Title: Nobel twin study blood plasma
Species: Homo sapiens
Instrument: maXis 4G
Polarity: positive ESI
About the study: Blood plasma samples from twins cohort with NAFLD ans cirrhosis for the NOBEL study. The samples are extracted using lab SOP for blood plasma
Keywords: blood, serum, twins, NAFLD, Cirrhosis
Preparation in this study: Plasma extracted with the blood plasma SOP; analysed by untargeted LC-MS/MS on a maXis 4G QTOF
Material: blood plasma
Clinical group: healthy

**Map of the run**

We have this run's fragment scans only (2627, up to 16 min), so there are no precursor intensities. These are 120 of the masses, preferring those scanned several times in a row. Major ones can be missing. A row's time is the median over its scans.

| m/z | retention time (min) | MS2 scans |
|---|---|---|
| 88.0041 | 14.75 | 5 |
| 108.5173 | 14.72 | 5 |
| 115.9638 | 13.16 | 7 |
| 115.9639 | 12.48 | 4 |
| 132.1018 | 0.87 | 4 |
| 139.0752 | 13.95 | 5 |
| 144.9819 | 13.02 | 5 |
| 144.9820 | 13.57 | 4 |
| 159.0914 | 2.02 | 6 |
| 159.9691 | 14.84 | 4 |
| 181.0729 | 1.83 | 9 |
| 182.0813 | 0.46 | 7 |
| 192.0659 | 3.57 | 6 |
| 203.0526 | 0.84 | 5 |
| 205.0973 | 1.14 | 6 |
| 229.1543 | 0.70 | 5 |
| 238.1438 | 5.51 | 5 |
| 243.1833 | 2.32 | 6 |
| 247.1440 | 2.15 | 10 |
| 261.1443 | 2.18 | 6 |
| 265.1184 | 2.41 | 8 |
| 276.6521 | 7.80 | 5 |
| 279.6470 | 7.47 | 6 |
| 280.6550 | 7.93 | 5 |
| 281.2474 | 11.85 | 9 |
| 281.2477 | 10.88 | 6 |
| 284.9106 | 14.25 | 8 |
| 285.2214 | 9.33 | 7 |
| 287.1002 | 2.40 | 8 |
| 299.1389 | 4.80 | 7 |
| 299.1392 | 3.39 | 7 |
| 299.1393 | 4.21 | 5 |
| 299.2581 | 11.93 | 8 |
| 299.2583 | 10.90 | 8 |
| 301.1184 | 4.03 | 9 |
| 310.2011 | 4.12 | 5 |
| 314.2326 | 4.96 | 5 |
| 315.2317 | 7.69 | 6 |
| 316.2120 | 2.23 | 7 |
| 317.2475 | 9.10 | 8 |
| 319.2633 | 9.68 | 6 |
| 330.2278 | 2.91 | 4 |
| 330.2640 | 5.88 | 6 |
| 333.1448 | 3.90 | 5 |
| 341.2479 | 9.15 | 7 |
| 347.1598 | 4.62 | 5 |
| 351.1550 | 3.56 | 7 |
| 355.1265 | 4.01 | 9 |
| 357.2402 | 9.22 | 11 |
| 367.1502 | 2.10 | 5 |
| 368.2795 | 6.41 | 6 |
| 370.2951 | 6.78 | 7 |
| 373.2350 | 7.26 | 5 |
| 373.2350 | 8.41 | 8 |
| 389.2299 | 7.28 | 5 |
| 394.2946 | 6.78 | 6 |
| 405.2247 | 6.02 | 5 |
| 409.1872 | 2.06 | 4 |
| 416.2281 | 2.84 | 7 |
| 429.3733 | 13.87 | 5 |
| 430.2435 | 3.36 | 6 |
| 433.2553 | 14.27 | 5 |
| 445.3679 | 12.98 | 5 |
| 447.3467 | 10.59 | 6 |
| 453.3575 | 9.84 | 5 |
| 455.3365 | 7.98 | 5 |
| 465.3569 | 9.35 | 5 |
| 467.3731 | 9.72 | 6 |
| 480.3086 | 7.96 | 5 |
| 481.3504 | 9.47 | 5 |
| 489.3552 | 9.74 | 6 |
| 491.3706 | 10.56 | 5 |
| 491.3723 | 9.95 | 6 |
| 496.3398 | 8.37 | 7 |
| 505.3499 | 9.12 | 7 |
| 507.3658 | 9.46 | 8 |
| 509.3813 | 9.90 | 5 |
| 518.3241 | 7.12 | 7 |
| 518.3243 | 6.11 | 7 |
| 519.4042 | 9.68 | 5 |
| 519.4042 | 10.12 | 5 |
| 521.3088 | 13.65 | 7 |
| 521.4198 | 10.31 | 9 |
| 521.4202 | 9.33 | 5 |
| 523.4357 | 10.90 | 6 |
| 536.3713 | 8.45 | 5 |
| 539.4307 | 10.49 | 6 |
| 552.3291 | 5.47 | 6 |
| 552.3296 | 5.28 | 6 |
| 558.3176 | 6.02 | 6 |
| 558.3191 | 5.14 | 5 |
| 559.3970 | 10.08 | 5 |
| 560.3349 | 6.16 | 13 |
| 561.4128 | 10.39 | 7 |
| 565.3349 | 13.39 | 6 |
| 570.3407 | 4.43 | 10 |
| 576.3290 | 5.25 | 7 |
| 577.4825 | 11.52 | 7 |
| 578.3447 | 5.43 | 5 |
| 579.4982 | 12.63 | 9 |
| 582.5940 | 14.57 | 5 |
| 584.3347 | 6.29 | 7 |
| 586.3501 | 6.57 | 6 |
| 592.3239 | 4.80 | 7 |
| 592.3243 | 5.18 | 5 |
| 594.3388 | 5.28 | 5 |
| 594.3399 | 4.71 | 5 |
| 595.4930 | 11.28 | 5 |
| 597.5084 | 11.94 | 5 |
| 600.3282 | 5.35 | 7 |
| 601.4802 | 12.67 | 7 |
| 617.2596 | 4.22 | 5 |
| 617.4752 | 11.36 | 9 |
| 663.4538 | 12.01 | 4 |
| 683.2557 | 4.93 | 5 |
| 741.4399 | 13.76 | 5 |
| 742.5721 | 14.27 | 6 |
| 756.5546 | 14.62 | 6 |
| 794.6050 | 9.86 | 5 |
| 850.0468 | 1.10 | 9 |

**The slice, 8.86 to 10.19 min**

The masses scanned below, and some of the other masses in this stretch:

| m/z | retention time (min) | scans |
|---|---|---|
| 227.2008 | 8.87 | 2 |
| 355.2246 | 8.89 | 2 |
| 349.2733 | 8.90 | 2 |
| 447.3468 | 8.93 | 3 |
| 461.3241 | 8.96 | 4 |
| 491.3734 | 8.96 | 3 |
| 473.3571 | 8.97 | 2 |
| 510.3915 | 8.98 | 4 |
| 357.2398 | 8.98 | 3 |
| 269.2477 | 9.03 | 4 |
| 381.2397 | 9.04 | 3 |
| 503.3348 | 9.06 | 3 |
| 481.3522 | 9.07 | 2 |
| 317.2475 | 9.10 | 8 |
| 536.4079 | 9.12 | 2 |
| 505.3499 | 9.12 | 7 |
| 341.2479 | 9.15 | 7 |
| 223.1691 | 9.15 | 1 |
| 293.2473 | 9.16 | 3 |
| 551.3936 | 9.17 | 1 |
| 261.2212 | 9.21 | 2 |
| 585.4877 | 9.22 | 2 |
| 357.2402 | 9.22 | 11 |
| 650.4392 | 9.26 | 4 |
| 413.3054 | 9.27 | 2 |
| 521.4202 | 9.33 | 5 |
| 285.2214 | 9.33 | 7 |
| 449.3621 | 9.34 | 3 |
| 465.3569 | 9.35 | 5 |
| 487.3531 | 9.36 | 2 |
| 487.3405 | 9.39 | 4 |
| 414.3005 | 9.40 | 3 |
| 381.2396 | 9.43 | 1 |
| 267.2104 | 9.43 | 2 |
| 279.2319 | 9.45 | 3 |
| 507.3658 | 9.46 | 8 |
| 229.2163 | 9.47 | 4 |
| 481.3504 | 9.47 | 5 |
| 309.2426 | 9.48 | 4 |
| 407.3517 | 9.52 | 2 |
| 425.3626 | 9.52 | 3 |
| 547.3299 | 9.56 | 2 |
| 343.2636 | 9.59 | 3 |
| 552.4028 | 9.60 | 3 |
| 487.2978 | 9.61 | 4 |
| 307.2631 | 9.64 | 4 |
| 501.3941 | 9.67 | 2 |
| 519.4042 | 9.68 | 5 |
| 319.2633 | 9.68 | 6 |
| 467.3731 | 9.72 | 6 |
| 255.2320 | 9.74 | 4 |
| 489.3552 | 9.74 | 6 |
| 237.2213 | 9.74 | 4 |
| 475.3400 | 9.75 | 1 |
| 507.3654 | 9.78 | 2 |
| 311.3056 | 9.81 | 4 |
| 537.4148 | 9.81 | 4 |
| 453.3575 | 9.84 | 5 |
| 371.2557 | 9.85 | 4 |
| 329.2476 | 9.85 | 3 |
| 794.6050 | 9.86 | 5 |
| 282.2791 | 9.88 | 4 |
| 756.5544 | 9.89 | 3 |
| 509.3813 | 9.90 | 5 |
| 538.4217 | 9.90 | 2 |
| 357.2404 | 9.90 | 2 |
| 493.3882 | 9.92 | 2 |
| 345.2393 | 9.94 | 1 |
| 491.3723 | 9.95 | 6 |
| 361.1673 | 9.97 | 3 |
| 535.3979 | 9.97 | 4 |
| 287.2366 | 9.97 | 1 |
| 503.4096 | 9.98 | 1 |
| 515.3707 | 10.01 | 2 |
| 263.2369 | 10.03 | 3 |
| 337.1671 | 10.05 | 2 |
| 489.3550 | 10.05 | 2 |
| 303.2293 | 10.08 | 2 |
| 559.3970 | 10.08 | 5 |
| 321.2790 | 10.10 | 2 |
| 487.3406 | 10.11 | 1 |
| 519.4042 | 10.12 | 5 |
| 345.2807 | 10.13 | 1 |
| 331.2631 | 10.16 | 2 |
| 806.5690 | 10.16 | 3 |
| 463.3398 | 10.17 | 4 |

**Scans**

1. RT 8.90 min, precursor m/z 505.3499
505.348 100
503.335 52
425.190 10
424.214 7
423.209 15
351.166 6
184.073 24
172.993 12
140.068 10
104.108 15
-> Not annotated.

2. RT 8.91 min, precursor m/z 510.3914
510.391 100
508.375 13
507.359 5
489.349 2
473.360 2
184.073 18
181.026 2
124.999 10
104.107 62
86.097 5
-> Likely formula C26H56NO6P ([M+H]+, ion C26H57NO6P+).
Fragment ions: m/z 86.097 C5H12N+; m/z 104.107 C5H14NO+; m/z 184.073 C5H15NO4P+; m/z 510.391 C26H57NO6P+ (precursor)

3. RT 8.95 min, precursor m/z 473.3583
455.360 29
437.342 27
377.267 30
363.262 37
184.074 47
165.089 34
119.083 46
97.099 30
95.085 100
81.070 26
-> Fragments with one fitting formula: 95.085 C7H11+, 81.070 C6H9+.

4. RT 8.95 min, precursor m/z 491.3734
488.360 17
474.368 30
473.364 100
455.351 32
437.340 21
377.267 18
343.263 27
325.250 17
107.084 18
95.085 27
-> Ion formula C30H51O5+; adduct and structure open.

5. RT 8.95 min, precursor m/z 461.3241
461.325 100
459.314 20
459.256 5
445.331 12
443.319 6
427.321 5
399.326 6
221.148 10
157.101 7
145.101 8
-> Ion formula probably C26H46NaO5+. Another ion of the same compound would help confirm this.

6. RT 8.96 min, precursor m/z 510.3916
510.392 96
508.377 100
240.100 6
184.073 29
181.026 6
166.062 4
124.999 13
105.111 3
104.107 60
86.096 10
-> Ion formula C26H57NO6P+; adduct and structure open. Likely class: Glycerophospholipids.
Fragment ions: m/z 86.096 C5H12N+; m/z 104.107 C5H14NO+; m/z 124.999 C2H6O4P+; m/z 166.062 C5H13NO3P+; m/z 181.026 C5H10O5P+; m/z 184.073 C5H15NO4P+; m/z 510.392 C26H57NO6P+ (precursor)

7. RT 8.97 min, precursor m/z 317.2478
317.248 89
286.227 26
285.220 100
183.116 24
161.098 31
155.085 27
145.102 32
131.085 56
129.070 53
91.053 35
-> Likely formula C21H32O2 ([M+H]+, ion C21H33O2+).

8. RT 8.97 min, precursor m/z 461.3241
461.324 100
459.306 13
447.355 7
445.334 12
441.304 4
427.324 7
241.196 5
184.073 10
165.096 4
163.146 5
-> Unassigned.

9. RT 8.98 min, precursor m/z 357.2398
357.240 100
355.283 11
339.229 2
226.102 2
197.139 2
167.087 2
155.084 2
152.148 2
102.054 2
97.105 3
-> Ion formula C21H32F3O+; adduct and structure open. A better scan would help confirm this.

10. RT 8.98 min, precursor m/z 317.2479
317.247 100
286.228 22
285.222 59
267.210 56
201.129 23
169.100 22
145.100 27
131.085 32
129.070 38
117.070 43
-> Ion formula C21H33O2+; adduct and structure open. A better scan would help confirm this.
Fragment ions: m/z 117.070 C9H9+; m/z 129.070 C10H9+; m/z 131.085 C10H11+; m/z 145.100 C11H13+; m/z 169.100 C13H13+; m/z 267.210 C20H27+; m/z 286.228 C20H30O+•; m/z 317.247 C21H33O2+ (precursor)

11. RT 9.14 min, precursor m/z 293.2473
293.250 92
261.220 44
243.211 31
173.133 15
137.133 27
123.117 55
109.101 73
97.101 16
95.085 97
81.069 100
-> Precursor loses CH4O to 261.220. Fragments with one fitting formula: 137.133 C10H17+, 123.117 C9H15+, 109.101 C8H13+, 97.101 C7H13+, 95.085 C7H11+.

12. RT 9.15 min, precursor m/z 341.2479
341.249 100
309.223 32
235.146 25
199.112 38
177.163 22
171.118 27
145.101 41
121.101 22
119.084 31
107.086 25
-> Fragments with one fitting formula: 145.101 C11H13+, 121.101 C9H13+.

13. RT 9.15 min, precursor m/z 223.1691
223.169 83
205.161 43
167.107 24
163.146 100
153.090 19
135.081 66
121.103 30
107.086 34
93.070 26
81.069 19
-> Ion formula probably C14H23O2+.

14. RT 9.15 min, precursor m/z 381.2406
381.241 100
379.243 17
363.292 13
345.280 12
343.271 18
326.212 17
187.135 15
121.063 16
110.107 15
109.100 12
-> Ion formula probably C23H34NaO3+. A better scan would help confirm this.

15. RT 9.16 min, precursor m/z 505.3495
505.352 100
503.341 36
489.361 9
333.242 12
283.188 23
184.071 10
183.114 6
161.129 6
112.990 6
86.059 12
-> Ion formula probably C28H50NaO6+. A better scan would help confirm this.

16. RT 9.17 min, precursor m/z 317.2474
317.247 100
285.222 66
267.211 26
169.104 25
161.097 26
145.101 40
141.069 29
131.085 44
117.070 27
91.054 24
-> Likely formula C21H32O2 ([M+H]+, ion C21H33O2+). Likely class: Fatty Acyls.
Fragment ions: m/z 91.054 C7H7+; m/z 117.070 C9H9+; m/z 131.085 C10H11+; m/z 141.069 C11H9+; m/z 145.101 C11H13+; m/z 161.097 C11H13O+; m/z 267.211 C20H27+; m/z 317.247 C21H33O2+ (precursor)

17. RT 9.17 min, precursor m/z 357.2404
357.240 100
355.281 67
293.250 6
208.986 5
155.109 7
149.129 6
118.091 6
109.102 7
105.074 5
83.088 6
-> Fragments with one fitting formula: 149.129 C6H17N2O2+.

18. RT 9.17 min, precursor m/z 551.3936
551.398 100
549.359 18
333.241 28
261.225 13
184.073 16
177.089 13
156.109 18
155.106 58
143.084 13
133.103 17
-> Fragments with one fitting formula: 155.106 C9H15O2+.

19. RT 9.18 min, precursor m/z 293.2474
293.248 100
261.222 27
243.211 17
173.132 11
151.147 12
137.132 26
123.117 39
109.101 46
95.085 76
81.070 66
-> A weak lead: FA 18:3 methyl ester, C19H32O2, [M+H]+.
Fragment ions: m/z 81.070 C6H9+; m/z 95.085 C7H11+; m/z 109.101 C8H13+; m/z 123.117 C9H15+; m/z 137.132 C10H17+; m/z 151.147 C11H19+; m/z 243.211 C18H27+; m/z 261.222 C18H29O+ (loss of CH4O); m/z 293.248 C19H33O2+ (precursor)

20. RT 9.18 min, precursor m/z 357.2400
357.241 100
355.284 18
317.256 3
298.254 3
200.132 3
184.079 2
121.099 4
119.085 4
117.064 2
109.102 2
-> Fragments with one fitting formula: 119.085 C9H11+.

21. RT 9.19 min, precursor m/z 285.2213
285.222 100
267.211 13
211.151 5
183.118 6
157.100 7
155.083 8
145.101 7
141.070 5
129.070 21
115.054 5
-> Ion formula C20H29O+; adduct and structure open.

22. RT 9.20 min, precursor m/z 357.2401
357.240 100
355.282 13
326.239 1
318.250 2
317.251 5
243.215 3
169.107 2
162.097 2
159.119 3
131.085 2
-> Ion formula probably C21H34NaO3+. A better scan would help confirm this.

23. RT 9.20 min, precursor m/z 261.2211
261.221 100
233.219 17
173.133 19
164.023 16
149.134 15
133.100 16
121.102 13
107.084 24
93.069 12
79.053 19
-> Ion formula C18H29O+; adduct and structure open.

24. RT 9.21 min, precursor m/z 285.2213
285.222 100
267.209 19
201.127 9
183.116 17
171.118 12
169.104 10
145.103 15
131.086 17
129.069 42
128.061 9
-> Ion formula C20H29O+; adduct and structure open. A better scan would help confirm this.
Fragment ions: m/z 129.069 C10H9+; m/z 131.086 C10H11+; m/z 183.116 C14H15+; m/z 201.127 C14H17O+ (loss of C6H12); m/z 285.222 C20H29O+ (precursor)

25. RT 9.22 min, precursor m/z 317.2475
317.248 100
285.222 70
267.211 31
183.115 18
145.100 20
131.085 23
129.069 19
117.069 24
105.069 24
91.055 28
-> Likely formula C21H32O2 ([M+H]+, ion C21H33O2+).
Fragment ions: m/z 91.055 C7H7+; m/z 105.069 C8H9+; m/z 117.069 C9H9+; m/z 129.069 C10H9+; m/z 131.085 C10H11+; m/z 145.100 C11H13+; m/z 267.211 C20H27+; m/z 285.222 C20H29O+ (loss of CH4O); m/z 317.248 C21H33O2+ (precursor)

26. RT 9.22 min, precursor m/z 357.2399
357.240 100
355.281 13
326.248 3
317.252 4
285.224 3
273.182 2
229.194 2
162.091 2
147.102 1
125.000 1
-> Ion formula probably C21H34NaO3+. A better scan would help confirm this.

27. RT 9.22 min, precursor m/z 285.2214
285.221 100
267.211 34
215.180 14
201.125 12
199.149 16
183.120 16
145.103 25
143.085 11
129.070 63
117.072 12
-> Ion formula C20H29O+; adduct and structure open.

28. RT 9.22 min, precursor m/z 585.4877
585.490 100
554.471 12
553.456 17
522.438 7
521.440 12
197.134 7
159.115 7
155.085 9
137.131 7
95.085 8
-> Appears at about the same time as scan 19, and the two masses fit one molecule, C19H32O2, as [M+H]+ there and [2M+H]+ here. That would make the ion C38H65O4+.

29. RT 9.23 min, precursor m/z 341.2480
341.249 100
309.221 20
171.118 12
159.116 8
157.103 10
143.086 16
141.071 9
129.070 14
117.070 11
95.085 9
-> Precursor loses CH4O to 309.221. Fragments with one fitting formula: 129.070 C10H9+, 117.070 C9H9+.

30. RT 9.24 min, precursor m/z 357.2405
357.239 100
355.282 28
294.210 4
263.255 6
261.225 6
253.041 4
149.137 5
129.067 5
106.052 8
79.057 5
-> Ion formula probably C21H34NaO3+. A better scan would help confirm this.

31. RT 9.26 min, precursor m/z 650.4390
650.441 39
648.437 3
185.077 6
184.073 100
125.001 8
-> A weak lead: PC 25:1;O, C33H64NO9P, [M+H]+.
Fragment ions: m/z 125.001 C2H6O4P+; m/z 184.073 C5H15NO4P+; m/z 650.441 C33H65NO9P+ (precursor)

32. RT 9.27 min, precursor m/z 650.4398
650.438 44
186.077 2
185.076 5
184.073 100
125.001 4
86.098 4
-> A weak lead: PC 25:1;O, C33H64NO9P, [M+H]+.
Fragment ions: m/z 184.073 C5H15NO4P+; m/z 650.438 C33H65NO9P+ (precursor)

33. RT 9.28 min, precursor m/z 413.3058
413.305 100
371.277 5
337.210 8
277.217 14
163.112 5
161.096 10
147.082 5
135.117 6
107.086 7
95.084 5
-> Fragments with one fitting formula: 135.117 C10H15+, 107.086 C8H11+.

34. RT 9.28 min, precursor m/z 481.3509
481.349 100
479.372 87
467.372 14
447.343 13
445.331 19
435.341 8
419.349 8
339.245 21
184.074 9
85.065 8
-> Fragments with one fitting formula: 85.065 C5H9O+.

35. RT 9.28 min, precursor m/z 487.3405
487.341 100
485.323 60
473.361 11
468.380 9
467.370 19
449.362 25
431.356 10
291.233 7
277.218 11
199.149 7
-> Ion formula probably C30H47O5+. A better scan would help confirm this.

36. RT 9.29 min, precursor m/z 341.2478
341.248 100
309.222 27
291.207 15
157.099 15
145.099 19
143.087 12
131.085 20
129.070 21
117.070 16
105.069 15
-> Ion formula C23H33O2+; adduct and structure open. A better scan would help confirm this.
Fragment ions: m/z 105.069 C8H9+; m/z 117.070 C9H9+; m/z 129.070 C10H9+; m/z 131.085 C10H11+; m/z 309.222 C22H29O+ (loss of CH4O); m/z 341.248 C23H33O2+ (precursor)

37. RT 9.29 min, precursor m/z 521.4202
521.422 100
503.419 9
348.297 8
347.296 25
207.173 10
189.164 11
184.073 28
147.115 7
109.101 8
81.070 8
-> Fragments with one fitting formula: 109.101 C8H13+, 81.070 C6H9+.

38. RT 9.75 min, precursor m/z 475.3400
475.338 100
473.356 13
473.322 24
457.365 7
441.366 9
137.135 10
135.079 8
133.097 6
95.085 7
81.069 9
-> Fragments with one fitting formula: 133.097 C5H13N2O2+, 95.085 C7H11+.

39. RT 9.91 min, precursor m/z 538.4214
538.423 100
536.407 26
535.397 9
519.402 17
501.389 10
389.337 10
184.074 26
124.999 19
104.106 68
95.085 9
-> Likely formula C28H60NO6P ([M+H]+, ion C28H61NO6P+). Likely class: Glycerophospholipids.
Fragment ions: m/z 95.085 C7H11+; m/z 104.106 C5H14NO+; m/z 124.999 C2H6O4P+; m/z 538.423 C28H61NO6P+ (precursor)

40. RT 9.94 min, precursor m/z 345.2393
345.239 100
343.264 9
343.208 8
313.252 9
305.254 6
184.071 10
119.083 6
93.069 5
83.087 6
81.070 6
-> Fragments with one fitting formula: 81.070 C6H9+.

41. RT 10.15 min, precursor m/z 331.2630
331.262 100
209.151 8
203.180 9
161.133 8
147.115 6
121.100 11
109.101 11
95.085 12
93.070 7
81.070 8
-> Ion formula C22H35O2+; adduct and structure open.
Fragment ions: m/z 81.070 C6H9+; m/z 93.070 C7H9+; m/z 95.085 C7H11+; m/z 109.101 C8H13+; m/z 121.100 C9H13+; m/z 161.133 C12H17+; m/z 203.180 C15H23+; m/z 331.262 C22H35O2+ (precursor)

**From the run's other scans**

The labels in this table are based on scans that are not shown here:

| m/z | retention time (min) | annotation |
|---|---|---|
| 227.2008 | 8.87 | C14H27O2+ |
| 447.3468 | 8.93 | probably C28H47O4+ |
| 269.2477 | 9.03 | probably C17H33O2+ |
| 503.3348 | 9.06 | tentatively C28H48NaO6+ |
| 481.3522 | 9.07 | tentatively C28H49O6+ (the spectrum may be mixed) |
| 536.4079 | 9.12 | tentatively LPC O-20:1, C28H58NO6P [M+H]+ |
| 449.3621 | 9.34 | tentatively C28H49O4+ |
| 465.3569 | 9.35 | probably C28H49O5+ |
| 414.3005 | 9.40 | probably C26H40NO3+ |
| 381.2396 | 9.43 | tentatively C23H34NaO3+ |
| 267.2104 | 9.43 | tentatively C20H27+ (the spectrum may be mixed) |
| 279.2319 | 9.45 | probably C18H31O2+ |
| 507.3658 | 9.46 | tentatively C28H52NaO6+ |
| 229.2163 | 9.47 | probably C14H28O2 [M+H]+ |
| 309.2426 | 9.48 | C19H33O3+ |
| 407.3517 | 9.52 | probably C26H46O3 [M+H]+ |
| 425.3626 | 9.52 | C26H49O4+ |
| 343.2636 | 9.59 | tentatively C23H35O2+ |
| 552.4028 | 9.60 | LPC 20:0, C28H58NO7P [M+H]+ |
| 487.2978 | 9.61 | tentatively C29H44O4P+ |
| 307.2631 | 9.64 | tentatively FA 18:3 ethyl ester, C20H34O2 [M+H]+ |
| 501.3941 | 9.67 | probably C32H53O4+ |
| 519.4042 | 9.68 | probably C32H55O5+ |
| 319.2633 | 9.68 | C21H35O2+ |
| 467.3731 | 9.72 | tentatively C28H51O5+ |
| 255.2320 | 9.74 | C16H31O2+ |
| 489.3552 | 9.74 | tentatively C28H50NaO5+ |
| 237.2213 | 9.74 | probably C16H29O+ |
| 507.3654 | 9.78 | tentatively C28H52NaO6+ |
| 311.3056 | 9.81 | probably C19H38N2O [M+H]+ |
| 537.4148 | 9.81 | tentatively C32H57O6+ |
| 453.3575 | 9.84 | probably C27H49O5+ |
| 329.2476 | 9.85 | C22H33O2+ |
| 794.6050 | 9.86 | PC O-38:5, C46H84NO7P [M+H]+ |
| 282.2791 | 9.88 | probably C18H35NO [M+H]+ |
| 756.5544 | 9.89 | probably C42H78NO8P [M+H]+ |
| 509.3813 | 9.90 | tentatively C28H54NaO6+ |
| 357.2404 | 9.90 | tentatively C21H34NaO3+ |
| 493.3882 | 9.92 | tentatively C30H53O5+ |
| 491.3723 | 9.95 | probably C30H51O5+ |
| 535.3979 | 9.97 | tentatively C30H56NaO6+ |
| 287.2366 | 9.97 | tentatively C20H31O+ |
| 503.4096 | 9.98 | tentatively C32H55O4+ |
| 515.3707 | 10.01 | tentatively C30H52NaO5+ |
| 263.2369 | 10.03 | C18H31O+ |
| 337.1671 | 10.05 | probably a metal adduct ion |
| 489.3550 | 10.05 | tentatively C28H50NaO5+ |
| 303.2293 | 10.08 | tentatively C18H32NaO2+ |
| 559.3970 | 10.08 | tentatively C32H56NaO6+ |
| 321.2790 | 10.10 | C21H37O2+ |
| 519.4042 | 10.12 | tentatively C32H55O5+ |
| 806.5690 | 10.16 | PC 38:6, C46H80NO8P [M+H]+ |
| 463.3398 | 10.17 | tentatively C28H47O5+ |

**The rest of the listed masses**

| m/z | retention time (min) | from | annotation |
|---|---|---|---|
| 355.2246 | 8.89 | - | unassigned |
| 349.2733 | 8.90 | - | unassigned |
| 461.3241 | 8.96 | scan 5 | tentatively C26H46NaO5+ |
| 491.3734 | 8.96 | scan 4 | probably C30H51O5+ |
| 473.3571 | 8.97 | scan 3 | unassigned |
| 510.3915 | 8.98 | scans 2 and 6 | probably C26H56NO6P [M+H]+ |
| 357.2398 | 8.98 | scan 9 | probably C21H32F3O+ |
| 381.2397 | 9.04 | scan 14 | tentatively C23H34NaO3+ |
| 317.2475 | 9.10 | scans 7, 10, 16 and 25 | probably C21H32O2 [M+H]+ |
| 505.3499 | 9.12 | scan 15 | tentatively C28H50NaO6+ |
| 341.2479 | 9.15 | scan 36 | probably C23H33O2+ |
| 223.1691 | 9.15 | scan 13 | tentatively C14H23O2+ |
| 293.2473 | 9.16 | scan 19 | tentatively FA 18:3 methyl ester, C19H32O2 [M+H]+ |
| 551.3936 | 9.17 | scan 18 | unassigned |
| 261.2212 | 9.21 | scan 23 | probably C18H29O+ |
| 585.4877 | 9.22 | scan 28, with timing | probably [2M+H]+ of the molecule that gives 293.2473 (tentatively FA 18:3 methyl ester) |
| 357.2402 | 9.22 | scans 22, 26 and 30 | tentatively C21H34NaO3+ |
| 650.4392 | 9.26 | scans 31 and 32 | tentatively PC 25:1;O, C33H64NO9P [M+H]+ |
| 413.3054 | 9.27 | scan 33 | unassigned |
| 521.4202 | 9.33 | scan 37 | unassigned |
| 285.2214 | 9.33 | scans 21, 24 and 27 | probably C20H29O+ |
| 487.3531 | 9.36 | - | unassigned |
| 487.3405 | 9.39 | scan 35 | tentatively C30H47O5+ |
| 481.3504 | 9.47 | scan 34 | unassigned |
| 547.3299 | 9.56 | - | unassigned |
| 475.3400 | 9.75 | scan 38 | unassigned |
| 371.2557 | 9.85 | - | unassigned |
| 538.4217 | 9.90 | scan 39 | probably C28H60NO6P [M+H]+ |
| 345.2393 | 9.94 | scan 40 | unassigned |
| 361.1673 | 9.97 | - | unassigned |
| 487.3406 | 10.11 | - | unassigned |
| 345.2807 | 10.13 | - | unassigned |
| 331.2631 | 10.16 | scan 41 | C22H35O2+ |

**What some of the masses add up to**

- At 9.16 min, 2 masses probably come from one molecule, tentatively FA 18:3 methyl ester (C19H32O2): 293.2473 [M+H]+ and 585.4877 [2M+H]+.